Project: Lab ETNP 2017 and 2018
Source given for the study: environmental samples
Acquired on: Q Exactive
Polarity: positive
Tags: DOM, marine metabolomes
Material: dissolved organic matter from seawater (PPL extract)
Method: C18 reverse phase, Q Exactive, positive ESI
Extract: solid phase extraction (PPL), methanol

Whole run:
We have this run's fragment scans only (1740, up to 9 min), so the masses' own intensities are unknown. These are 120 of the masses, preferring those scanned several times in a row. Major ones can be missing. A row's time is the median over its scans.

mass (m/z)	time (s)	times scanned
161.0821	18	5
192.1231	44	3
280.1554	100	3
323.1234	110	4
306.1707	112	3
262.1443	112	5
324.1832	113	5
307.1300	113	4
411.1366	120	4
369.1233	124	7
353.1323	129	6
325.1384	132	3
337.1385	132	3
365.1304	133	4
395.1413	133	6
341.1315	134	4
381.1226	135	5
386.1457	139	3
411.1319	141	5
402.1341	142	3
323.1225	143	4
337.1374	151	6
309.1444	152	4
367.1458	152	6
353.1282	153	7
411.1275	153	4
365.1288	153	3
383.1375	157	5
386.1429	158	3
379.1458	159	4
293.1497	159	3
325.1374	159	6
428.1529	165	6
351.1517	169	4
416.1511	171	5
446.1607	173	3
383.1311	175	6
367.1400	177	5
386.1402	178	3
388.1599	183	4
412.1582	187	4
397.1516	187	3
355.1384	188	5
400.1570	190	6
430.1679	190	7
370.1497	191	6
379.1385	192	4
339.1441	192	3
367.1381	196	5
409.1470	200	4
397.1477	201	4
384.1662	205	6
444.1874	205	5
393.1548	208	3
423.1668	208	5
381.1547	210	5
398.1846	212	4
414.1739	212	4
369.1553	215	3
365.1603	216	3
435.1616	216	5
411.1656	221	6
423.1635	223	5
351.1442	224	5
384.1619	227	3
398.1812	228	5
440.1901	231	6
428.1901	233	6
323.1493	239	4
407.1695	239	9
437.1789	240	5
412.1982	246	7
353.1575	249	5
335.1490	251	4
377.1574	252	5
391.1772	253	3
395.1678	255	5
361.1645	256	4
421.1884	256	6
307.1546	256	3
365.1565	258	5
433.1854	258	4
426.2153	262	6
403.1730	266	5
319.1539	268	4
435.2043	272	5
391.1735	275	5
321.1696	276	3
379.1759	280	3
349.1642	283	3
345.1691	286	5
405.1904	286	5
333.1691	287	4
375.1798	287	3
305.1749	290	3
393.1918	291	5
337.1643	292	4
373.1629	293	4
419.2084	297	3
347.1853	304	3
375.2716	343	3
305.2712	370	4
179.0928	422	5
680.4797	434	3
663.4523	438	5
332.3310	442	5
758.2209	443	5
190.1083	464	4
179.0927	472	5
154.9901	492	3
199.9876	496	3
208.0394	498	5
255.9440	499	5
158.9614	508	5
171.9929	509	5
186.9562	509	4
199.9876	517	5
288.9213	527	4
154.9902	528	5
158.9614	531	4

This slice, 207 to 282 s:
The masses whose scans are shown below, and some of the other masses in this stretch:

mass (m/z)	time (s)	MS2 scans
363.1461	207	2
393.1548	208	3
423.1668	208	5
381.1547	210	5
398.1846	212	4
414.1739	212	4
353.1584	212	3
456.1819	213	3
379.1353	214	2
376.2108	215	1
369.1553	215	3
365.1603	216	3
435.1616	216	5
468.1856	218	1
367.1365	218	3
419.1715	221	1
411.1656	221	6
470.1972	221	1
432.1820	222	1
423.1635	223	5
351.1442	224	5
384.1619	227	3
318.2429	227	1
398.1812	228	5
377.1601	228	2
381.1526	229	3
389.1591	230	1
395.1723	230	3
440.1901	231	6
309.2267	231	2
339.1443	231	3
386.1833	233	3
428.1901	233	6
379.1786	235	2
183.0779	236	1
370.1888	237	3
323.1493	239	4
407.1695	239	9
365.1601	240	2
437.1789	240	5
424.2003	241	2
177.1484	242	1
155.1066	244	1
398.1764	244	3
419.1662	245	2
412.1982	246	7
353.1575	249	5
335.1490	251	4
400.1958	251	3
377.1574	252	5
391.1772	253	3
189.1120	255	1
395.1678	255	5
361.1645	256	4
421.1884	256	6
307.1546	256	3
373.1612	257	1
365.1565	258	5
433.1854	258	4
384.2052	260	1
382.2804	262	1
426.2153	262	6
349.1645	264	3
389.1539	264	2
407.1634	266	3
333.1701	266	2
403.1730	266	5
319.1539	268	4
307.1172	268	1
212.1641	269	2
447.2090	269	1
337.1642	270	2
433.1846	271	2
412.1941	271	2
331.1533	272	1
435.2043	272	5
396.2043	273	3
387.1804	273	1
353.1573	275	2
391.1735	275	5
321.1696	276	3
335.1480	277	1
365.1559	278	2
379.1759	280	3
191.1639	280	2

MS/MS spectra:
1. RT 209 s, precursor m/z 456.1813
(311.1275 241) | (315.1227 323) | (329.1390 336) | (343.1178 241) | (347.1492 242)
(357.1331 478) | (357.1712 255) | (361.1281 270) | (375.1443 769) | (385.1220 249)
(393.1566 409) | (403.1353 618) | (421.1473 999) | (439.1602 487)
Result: Reads as metal adduct ion. (p = 0.55)

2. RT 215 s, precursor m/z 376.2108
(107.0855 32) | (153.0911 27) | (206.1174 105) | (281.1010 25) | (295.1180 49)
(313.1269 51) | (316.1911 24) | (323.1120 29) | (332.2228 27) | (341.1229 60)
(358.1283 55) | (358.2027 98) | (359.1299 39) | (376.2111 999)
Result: Likely formula C21H29NO5 ([M+H]+, ion C21H30NO5+).

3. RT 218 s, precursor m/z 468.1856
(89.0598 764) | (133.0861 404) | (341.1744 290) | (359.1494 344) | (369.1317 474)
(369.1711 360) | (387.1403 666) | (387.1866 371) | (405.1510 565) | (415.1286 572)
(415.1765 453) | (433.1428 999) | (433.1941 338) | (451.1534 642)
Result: Ion formula probably C22H30NO10+. (p = 0.62).
Fragment ions: m/z 89.0598 C4H9O2+; m/z 133.0861 C6H13O3+; m/z 341.1744 C21H25O4+; m/z 359.1494 C20H23O6+

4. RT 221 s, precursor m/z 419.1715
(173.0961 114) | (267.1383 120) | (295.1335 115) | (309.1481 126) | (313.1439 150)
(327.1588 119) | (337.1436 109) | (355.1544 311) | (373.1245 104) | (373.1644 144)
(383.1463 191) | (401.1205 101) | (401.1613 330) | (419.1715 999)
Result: Reads as metal adduct ion. (p = 0.63)

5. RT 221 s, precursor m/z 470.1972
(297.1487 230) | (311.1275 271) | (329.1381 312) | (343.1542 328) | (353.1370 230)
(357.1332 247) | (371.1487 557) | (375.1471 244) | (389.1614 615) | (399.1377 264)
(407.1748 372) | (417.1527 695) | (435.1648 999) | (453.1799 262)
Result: No formula scored well. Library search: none.

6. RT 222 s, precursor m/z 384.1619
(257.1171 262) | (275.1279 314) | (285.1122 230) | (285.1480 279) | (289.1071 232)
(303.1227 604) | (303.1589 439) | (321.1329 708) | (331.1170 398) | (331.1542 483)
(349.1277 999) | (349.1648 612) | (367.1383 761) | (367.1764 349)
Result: Probably not a sample metabolite as such: calcium adduct ion, CaC13H32N2O6S+. (p = 0.72)

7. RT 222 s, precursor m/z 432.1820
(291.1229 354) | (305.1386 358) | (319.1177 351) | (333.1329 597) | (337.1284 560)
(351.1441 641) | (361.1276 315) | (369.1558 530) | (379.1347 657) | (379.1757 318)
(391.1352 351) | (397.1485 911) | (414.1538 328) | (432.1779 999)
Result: No formula scored well. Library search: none.

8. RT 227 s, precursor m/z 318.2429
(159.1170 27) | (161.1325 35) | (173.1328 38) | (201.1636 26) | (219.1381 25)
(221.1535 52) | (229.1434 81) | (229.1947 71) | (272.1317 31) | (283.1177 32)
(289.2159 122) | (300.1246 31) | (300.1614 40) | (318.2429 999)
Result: Likely formula C20H31NO2 ([M+H]+, ion C20H32NO2+). (p = 0.78).
Fragment ions: m/z 159.1170 C12H15+; m/z 161.1325 C12H17+; m/z 173.1328 C13H17+; m/z 201.1636 C15H21+; m/z 219.1381 C14H19O2+; m/z 221.1535 C14H21O2+; m/z 229.1947 C17H25+; m/z 289.2159 C19H29O2+; m/z 318.2429 precursor

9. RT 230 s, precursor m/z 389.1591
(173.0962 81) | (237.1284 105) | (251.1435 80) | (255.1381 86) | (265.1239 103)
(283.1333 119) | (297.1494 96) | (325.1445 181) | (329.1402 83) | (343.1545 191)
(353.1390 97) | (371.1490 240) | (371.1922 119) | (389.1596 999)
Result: Composition C21H25O7+; not identified further. Another ion of the same compound would help confirm this. (p = 0.96).
Fragment ions: m/z 173.0962 C12H13O+; m/z 251.1435 C18H19O+; m/z 255.1381 C17H19O2+; m/z 283.1333 C18H19O3+; m/z 297.1494 C19H21O3+; m/z 325.1445 C20H21O4+; m/z 343.1545 C20H23O5+; m/z 353.1390 C21H21O5+; m/z 371.1490 C21H23O6+; m/z 389.1596 precursor

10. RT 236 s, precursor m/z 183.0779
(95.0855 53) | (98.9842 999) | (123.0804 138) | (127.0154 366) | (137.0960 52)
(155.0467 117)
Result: [M+H]+ of C6H15O4P; best candidate, uncertain: Triethyl phosphate, CCOP(=O)(OCC)OCC. The call may need more than this one scan. (p = 0.64).
Candidates for C6H15O4P [M+H]+, with the chance of each: 64% Triethyl phosphate, CCOP(=O)(OCC)OCC; 36% something else
Fragment ions: m/z 98.9842 H4O4P+; m/z 127.0154 C2H8O4P+; m/z 155.0467 C4H12O4P+

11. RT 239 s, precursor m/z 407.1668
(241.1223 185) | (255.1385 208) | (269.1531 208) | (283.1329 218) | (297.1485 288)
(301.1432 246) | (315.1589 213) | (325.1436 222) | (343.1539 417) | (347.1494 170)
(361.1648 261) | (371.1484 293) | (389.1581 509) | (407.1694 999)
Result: No formula scored well. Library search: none.

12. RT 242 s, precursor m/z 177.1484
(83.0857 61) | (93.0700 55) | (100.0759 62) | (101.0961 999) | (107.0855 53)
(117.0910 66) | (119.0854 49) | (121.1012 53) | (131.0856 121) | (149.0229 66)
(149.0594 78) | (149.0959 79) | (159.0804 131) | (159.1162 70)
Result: Likely formula C9H20O3 ([M+H]+, ion C9H21O3+). (p = 0.99). Likely class: Organooxygen compounds.
Candidates for C9H20O3 [M+H]+, with the chance of each: 13% 1-(1-propoxypropan-2-yloxy)propan-2-ol, CCCOCC(C)OCC(C)O; 87% something else
Fragment ions: m/z 83.0857 C6H11+; m/z 93.0700 C7H9+; m/z 101.0961 C6H13O+; m/z 107.0855 C8H11+; m/z 117.0910 C6H13O2+

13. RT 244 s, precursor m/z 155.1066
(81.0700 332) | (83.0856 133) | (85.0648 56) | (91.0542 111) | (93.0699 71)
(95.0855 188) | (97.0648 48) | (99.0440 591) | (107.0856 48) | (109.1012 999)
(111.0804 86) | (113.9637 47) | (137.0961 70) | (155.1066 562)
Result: Likely formula C9H14O2 ([M+H]+, ion C9H15O2+). (p = 0.88).
Candidates for C9H14O2 [M+H]+, with the chance of each: 6% 3-ethyl-2-ethylidenepentanedial, CC=C(C=O)C(CC)CC=O; 3% 5,5-dimethyl-3-methylideneoxepan-2-one, C=C1CC(C)(C)CCOC1=O; 3% 3-methylidene-4-propan-2-yloxan-2-one, C=C1C(=O)OCCC1C(C)C; 88% something else
Fragment ions: m/z 81.0700 C6H9+; m/z 83.0856 C6H11+; m/z 85.0648 C5H9O+; m/z 91.0542 C7H7+; m/z 93.0699 C7H9+; m/z 95.0855 C7H11+; m/z 97.0648 C6H9O+; m/z 99.0440 C5H7O2+; m/z 107.0856 C8H11+; m/z 109.1012 C8H13+; m/z 111.0804 C7H11O+; m/z 137.0961 C9H13O+; m/z 155.1066 precursor

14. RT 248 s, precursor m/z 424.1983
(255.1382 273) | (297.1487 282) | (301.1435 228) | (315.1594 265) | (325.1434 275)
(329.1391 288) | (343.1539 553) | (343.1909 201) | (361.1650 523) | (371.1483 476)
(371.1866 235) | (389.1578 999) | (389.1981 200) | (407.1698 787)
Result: No formula scored well. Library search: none.

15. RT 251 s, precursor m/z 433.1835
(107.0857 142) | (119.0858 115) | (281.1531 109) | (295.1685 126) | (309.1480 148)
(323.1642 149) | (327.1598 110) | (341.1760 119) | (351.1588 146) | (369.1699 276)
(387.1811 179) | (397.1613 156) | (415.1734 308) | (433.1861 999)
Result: Likely formula C23H28O8 ([M+H]+, ion C23H29O8+). (p = 0.73).
Fragment ions: m/z 107.0857 C8H11+; m/z 119.0858 C9H11+; m/z 281.1531 C19H21O2+; m/z 295.1685 C20H23O2+; m/z 309.1480 C20H21O3+; m/z 323.1642 C21H23O3+; m/z 327.1598 C20H23O4+; m/z 341.1760 C21H25O4+; m/z 351.1588 C22H23O4+; m/z 369.1699 C22H25O5+; m/z 387.1811 C22H27O6+; m/z 433.1861 precursor

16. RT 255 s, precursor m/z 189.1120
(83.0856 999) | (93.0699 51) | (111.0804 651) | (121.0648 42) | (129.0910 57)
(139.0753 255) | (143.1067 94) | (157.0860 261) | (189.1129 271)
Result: [M+H]+ of C9H16O4; a weak lead is Suberic acid monomethyl ester, COC(=O)CCCCCCC(=O)O or something close to it. (p = 0.51).
Candidates for C9H16O4 [M+H]+, with the chance of each: 35% Suberic acid monomethyl ester, COC(=O)CCCCCCC(=O)O; 10% Azelaic acid, O=C(O)CCCCCCCC(=O)O; 55% something else
Fragment ions: m/z 83.0856 C6H11+; m/z 93.0699 C7H9+; m/z 111.0804 C7H11O+; m/z 121.0648 C8H9O+; m/z 129.0910 C7H13O2+; m/z 139.0753 C8H11O2+; m/z 143.1067 C8H15O2+; m/z 157.0860 C8H13O3+; m/z 189.1129 precursor

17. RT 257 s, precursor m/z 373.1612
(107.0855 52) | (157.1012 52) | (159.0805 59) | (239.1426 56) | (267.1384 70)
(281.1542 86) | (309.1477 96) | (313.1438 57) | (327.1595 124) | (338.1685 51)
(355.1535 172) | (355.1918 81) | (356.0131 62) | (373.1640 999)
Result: Ion formula probably C19H26NaO6+. (p = 0.54).
Fragment ions: m/z 107.0855 C8H11+; m/z 157.1012 C12H13+; m/z 159.0805 C11H11O+; m/z 239.1426 C17H19O+; m/z 267.1384 C18H19O2+; m/z 281.1542 C19H21O2+; m/z 313.1438 C19H21O4+; m/z 373.1640 precursor

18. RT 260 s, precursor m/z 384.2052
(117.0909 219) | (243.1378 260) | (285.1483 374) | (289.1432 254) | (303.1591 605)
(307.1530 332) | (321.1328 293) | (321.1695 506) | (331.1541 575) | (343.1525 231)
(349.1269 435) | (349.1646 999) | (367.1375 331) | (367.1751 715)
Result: Fragments with one fitting formula: 117.0909 C6H13O2+. No formula scored well. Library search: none.

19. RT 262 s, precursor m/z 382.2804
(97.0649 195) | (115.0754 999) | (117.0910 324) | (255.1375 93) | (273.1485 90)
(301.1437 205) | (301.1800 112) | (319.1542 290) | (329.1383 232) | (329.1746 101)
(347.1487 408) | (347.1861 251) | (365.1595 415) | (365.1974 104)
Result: Likely formula C18H36O7 ([M+NH4]+, ion C18H40NO7+). Some main peaks are unassigned, so the spectrum may be mixed.

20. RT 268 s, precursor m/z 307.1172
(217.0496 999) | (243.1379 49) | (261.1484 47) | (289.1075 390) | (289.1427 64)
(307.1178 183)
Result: Composition C16H19O6+; not identified further. (p = 1.00).
Fragment ions: m/z 217.0496 C12H9O4+; m/z 289.1075 C16H17O5+; m/z 307.1178 precursor

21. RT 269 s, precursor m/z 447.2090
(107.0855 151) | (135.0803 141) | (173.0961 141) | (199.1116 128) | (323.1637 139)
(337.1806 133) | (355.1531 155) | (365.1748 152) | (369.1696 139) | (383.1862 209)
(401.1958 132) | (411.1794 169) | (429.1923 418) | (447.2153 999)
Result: Fragments with one fitting formula: 135.0803 C9H11O+, 107.0855 C8H11+. No formula scored well. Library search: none.

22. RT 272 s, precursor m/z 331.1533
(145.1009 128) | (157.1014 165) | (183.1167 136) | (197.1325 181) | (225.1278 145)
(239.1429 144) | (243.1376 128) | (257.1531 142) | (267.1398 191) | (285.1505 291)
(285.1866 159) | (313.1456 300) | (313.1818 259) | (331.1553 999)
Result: Composition C19H23O5+; not identified further. (p = 1.00).
Fragment ions: m/z 145.1009 C11H13+; m/z 157.1014 C12H13+; m/z 183.1167 C14H15+; m/z 197.1325 C15H17+; m/z 225.1278 C16H17O+; m/z 239.1429 C17H19O+; m/z 243.1376 C16H19O2+; m/z 257.1531 C17H21O2+; m/z 331.1553 precursor

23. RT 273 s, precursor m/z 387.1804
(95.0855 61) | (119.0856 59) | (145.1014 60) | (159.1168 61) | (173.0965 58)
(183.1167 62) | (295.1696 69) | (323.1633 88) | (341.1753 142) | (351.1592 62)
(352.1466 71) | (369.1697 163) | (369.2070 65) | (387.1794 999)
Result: Composition C22H27O6+; not identified further. (p = 0.99).
Fragment ions: m/z 95.0855 C7H11+; m/z 119.0856 C9H11+; m/z 145.1014 C11H13+; m/z 159.1168 C12H15+; m/z 173.0965 C12H13O+; m/z 183.1167 C14H15+; m/z 295.1696 C20H23O2+; m/z 323.1633 C21H23O3+; m/z 341.1753 C21H25O4+; m/z 351.1592 C22H23O4+; m/z 369.1697 C22H25O5+; m/z 387.1794 precursor

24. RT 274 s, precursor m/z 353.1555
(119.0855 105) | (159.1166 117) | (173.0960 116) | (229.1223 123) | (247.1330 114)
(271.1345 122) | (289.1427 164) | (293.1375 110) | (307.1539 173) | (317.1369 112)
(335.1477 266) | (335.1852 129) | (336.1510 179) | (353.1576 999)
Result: Fragments with one fitting formula: 159.1166 C12H15+, 119.0855 C9H11+. No formula scored well. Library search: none.

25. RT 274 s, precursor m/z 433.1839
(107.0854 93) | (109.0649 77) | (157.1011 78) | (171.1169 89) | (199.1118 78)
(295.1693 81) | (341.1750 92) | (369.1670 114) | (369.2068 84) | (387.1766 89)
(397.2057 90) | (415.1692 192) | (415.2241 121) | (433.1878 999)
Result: Reads as metal adduct ion. (p = 0.56)

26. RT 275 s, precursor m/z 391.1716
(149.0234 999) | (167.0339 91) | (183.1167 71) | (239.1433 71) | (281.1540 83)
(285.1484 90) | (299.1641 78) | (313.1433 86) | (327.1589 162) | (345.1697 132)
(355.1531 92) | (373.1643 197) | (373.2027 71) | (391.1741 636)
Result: Ranked ion formulas (unconfirmed): C19H28NaO7+, score 0.35. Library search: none.

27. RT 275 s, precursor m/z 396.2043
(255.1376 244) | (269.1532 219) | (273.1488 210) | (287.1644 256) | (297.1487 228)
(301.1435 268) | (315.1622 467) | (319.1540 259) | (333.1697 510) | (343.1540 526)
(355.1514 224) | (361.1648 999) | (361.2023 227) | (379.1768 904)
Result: No formula scored well. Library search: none.

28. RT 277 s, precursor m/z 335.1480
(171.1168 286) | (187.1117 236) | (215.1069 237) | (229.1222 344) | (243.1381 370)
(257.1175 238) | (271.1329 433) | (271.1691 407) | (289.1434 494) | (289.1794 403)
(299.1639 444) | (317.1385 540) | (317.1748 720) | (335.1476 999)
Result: Composition C18H23O6+; not identified further. (p = 0.99).
Fragment ions: m/z 171.1168 C13H15+; m/z 187.1117 C13H15O+; m/z 215.1069 C14H15O2+; m/z 229.1222 C15H17O2+; m/z 243.1381 C16H19O2+; m/z 257.1175 C16H17O3+; m/z 271.1329 C17H19O3+; m/z 289.1434 C17H21O4+; m/z 317.1385 C18H21O5+; m/z 335.1476 precursor

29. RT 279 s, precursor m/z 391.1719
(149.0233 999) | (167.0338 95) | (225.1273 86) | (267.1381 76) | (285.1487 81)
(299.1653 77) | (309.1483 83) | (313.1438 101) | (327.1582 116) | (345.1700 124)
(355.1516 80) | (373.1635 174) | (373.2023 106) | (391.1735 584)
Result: Probably not a sample metabolite as such: calcium adduct ion, CaC16H33NO5S+. (p = 0.53)

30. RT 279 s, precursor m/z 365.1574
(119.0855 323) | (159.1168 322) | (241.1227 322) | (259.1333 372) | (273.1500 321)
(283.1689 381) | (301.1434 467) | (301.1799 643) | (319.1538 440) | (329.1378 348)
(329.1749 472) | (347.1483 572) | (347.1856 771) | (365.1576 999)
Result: Likely formula C19H24O7 ([M+H]+, ion C19H25O7+). (p = 0.84).
Fragment ions: m/z 119.0855 C9H11+; m/z 159.1168 C12H15+; m/z 241.1227 C16H17O2+; m/z 259.1333 C16H19O3+; m/z 301.1434 C18H21O4+; m/z 319.1538 C18H23O5+; m/z 329.1378 C19H21O5+; m/z 347.1483 C19H23O6+; m/z 365.1576 precursor

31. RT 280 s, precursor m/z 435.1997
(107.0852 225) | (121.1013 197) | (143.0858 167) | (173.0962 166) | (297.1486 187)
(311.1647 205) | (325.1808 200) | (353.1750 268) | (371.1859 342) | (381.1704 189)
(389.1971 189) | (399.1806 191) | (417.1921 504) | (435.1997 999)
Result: Ion formula probably C23H31O8+. This scan alone may not settle the call. (p = 0.82).
Fragment ions: m/z 107.0852 C8H11+; m/z 121.1013 C9H13+; m/z 143.0858 C11H11+; m/z 173.0962 C12H13O+; m/z 297.1486 C19H21O3+; m/z 311.1647 C20H23O3+; m/z 325.1808 C21H25O3+; m/z 353.1750 C22H25O4+; m/z 371.1859 C22H27O5+; m/z 381.1704 C23H25O5+; m/z 389.1971 C22H29O6+; m/z 399.1806 C23H27O6+; m/z 417.1921 C23H29O7+; m/z 435.1997 precursor

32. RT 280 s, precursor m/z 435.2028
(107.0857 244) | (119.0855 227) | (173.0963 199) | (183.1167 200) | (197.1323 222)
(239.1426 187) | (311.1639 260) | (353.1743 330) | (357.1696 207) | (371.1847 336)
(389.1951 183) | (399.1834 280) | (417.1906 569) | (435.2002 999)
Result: Ion formula probably C24H27N4O4+. (p = 0.58).
Candidates for C24H26N4O4 [M+H]+, with the chance of each: 23% Cc1cc(N=Cc2c(CO)cnc(C)c2O)c(N=Cc2c(CO)cnc(C)c2O)cc1C; 77% something else
Fragment ions: m/z 107.0857 C8H11+; m/z 119.0855 C9H11+; m/z 173.0963 C12H13O+; m/z 183.1167 C14H15+; m/z 197.1323 C15H17+; m/z 239.1426 C17H19O+; m/z 311.1639 C20H23O3+; m/z 353.1743 C22H25O4+; m/z 357.1696 C19H23N3O4+•; m/z 371.1847 C20H25N3O4+•; m/z 417.1906 C24H25N4O3+; m/z 435.2002 precursor

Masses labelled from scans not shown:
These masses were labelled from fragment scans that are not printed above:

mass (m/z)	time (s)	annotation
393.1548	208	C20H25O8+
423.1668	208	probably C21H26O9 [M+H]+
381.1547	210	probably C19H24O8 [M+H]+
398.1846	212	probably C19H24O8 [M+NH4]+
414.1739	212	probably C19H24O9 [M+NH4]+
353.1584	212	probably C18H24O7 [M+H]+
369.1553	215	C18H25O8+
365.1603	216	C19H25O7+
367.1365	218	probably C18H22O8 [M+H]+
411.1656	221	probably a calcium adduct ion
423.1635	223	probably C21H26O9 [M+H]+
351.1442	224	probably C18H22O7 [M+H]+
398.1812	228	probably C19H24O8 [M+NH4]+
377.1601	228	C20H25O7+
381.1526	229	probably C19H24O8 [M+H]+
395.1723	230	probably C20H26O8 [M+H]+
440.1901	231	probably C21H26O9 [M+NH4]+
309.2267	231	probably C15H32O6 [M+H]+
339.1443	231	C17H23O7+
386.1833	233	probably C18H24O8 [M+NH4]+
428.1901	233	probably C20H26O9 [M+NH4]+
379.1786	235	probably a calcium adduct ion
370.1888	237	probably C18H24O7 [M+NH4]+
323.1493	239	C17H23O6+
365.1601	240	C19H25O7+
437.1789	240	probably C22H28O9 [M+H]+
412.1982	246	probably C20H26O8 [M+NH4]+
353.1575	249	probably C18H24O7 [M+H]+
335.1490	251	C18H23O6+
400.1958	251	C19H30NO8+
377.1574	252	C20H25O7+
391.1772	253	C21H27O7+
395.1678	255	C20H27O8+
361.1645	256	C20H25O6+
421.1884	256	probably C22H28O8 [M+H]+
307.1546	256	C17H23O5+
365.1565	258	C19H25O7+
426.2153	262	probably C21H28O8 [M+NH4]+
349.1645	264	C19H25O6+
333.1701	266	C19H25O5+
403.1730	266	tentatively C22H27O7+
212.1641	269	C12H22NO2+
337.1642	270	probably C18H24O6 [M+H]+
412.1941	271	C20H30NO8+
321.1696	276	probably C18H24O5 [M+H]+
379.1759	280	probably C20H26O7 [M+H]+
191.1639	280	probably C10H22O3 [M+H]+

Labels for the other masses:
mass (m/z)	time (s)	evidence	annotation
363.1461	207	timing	probably [M+H-H2O]+ of the molecule that gives 398.1846 (C19H24O8)
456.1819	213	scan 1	probably a metal adduct ion
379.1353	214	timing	probably [M+H-H2O]+ of the molecule that gives 414.1739 (C19H24O9)
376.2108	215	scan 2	probably C21H29NO5 [M+H]+
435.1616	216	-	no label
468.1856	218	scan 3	tentatively C22H30NO10+
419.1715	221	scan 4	probably a metal adduct ion
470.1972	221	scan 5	no label
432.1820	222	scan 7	no label
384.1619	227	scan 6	probably a calcium adduct ion
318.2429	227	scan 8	probably C20H31NO2 [M+H]+
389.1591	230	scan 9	probably C21H25O7+
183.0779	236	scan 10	tentatively Triethyl phosphate, C6H15O4P [M+H]+, usually a lab contaminant
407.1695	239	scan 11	no label
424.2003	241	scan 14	no label
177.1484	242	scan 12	probably C9H20O3 [M+H]+
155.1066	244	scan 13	probably C9H14O2 [M+H]+
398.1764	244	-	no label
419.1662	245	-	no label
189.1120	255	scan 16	tentatively Suberic acid monomethyl ester or an isomer, C9H16O4 [M+H]+
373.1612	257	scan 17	tentatively C19H26NaO6+
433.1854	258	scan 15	probably C23H28O8 [M+H]+
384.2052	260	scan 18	no label
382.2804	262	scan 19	probably C18H36O7 [M+NH4]+ (the spectrum may be mixed)
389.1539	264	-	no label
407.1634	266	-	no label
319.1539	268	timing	probably [M+H-H2O]+ of the molecule that gives 337.1642 (C18H24O6)
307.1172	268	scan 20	C16H19O6+
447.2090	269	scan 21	no label
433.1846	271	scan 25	probably a metal adduct ion
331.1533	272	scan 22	C19H23O5+
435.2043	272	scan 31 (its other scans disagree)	tentatively C23H31O8+
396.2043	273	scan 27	no label
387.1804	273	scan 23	C22H27O6+
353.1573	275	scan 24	no label
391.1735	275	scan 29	probably a calcium adduct ion
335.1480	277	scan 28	C18H23O6+
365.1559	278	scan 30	probably C19H24O7 [M+H]+

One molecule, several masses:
- At 212 s, 2 masses probably come from one molecule, C19H24O8: 398.1846 [M+NH4]+ and 363.1461 [M+H-H2O]+.
- At 212 s, 2 masses probably come from one molecule, C19H24O9: 414.1739 [M+NH4]+ and 379.1353 [M+H-H2O]+.
- At 270 s, 2 masses probably come from one molecule, C18H24O6: 337.1642 [M+H]+ and 319.1539 [M+H-H2O]+.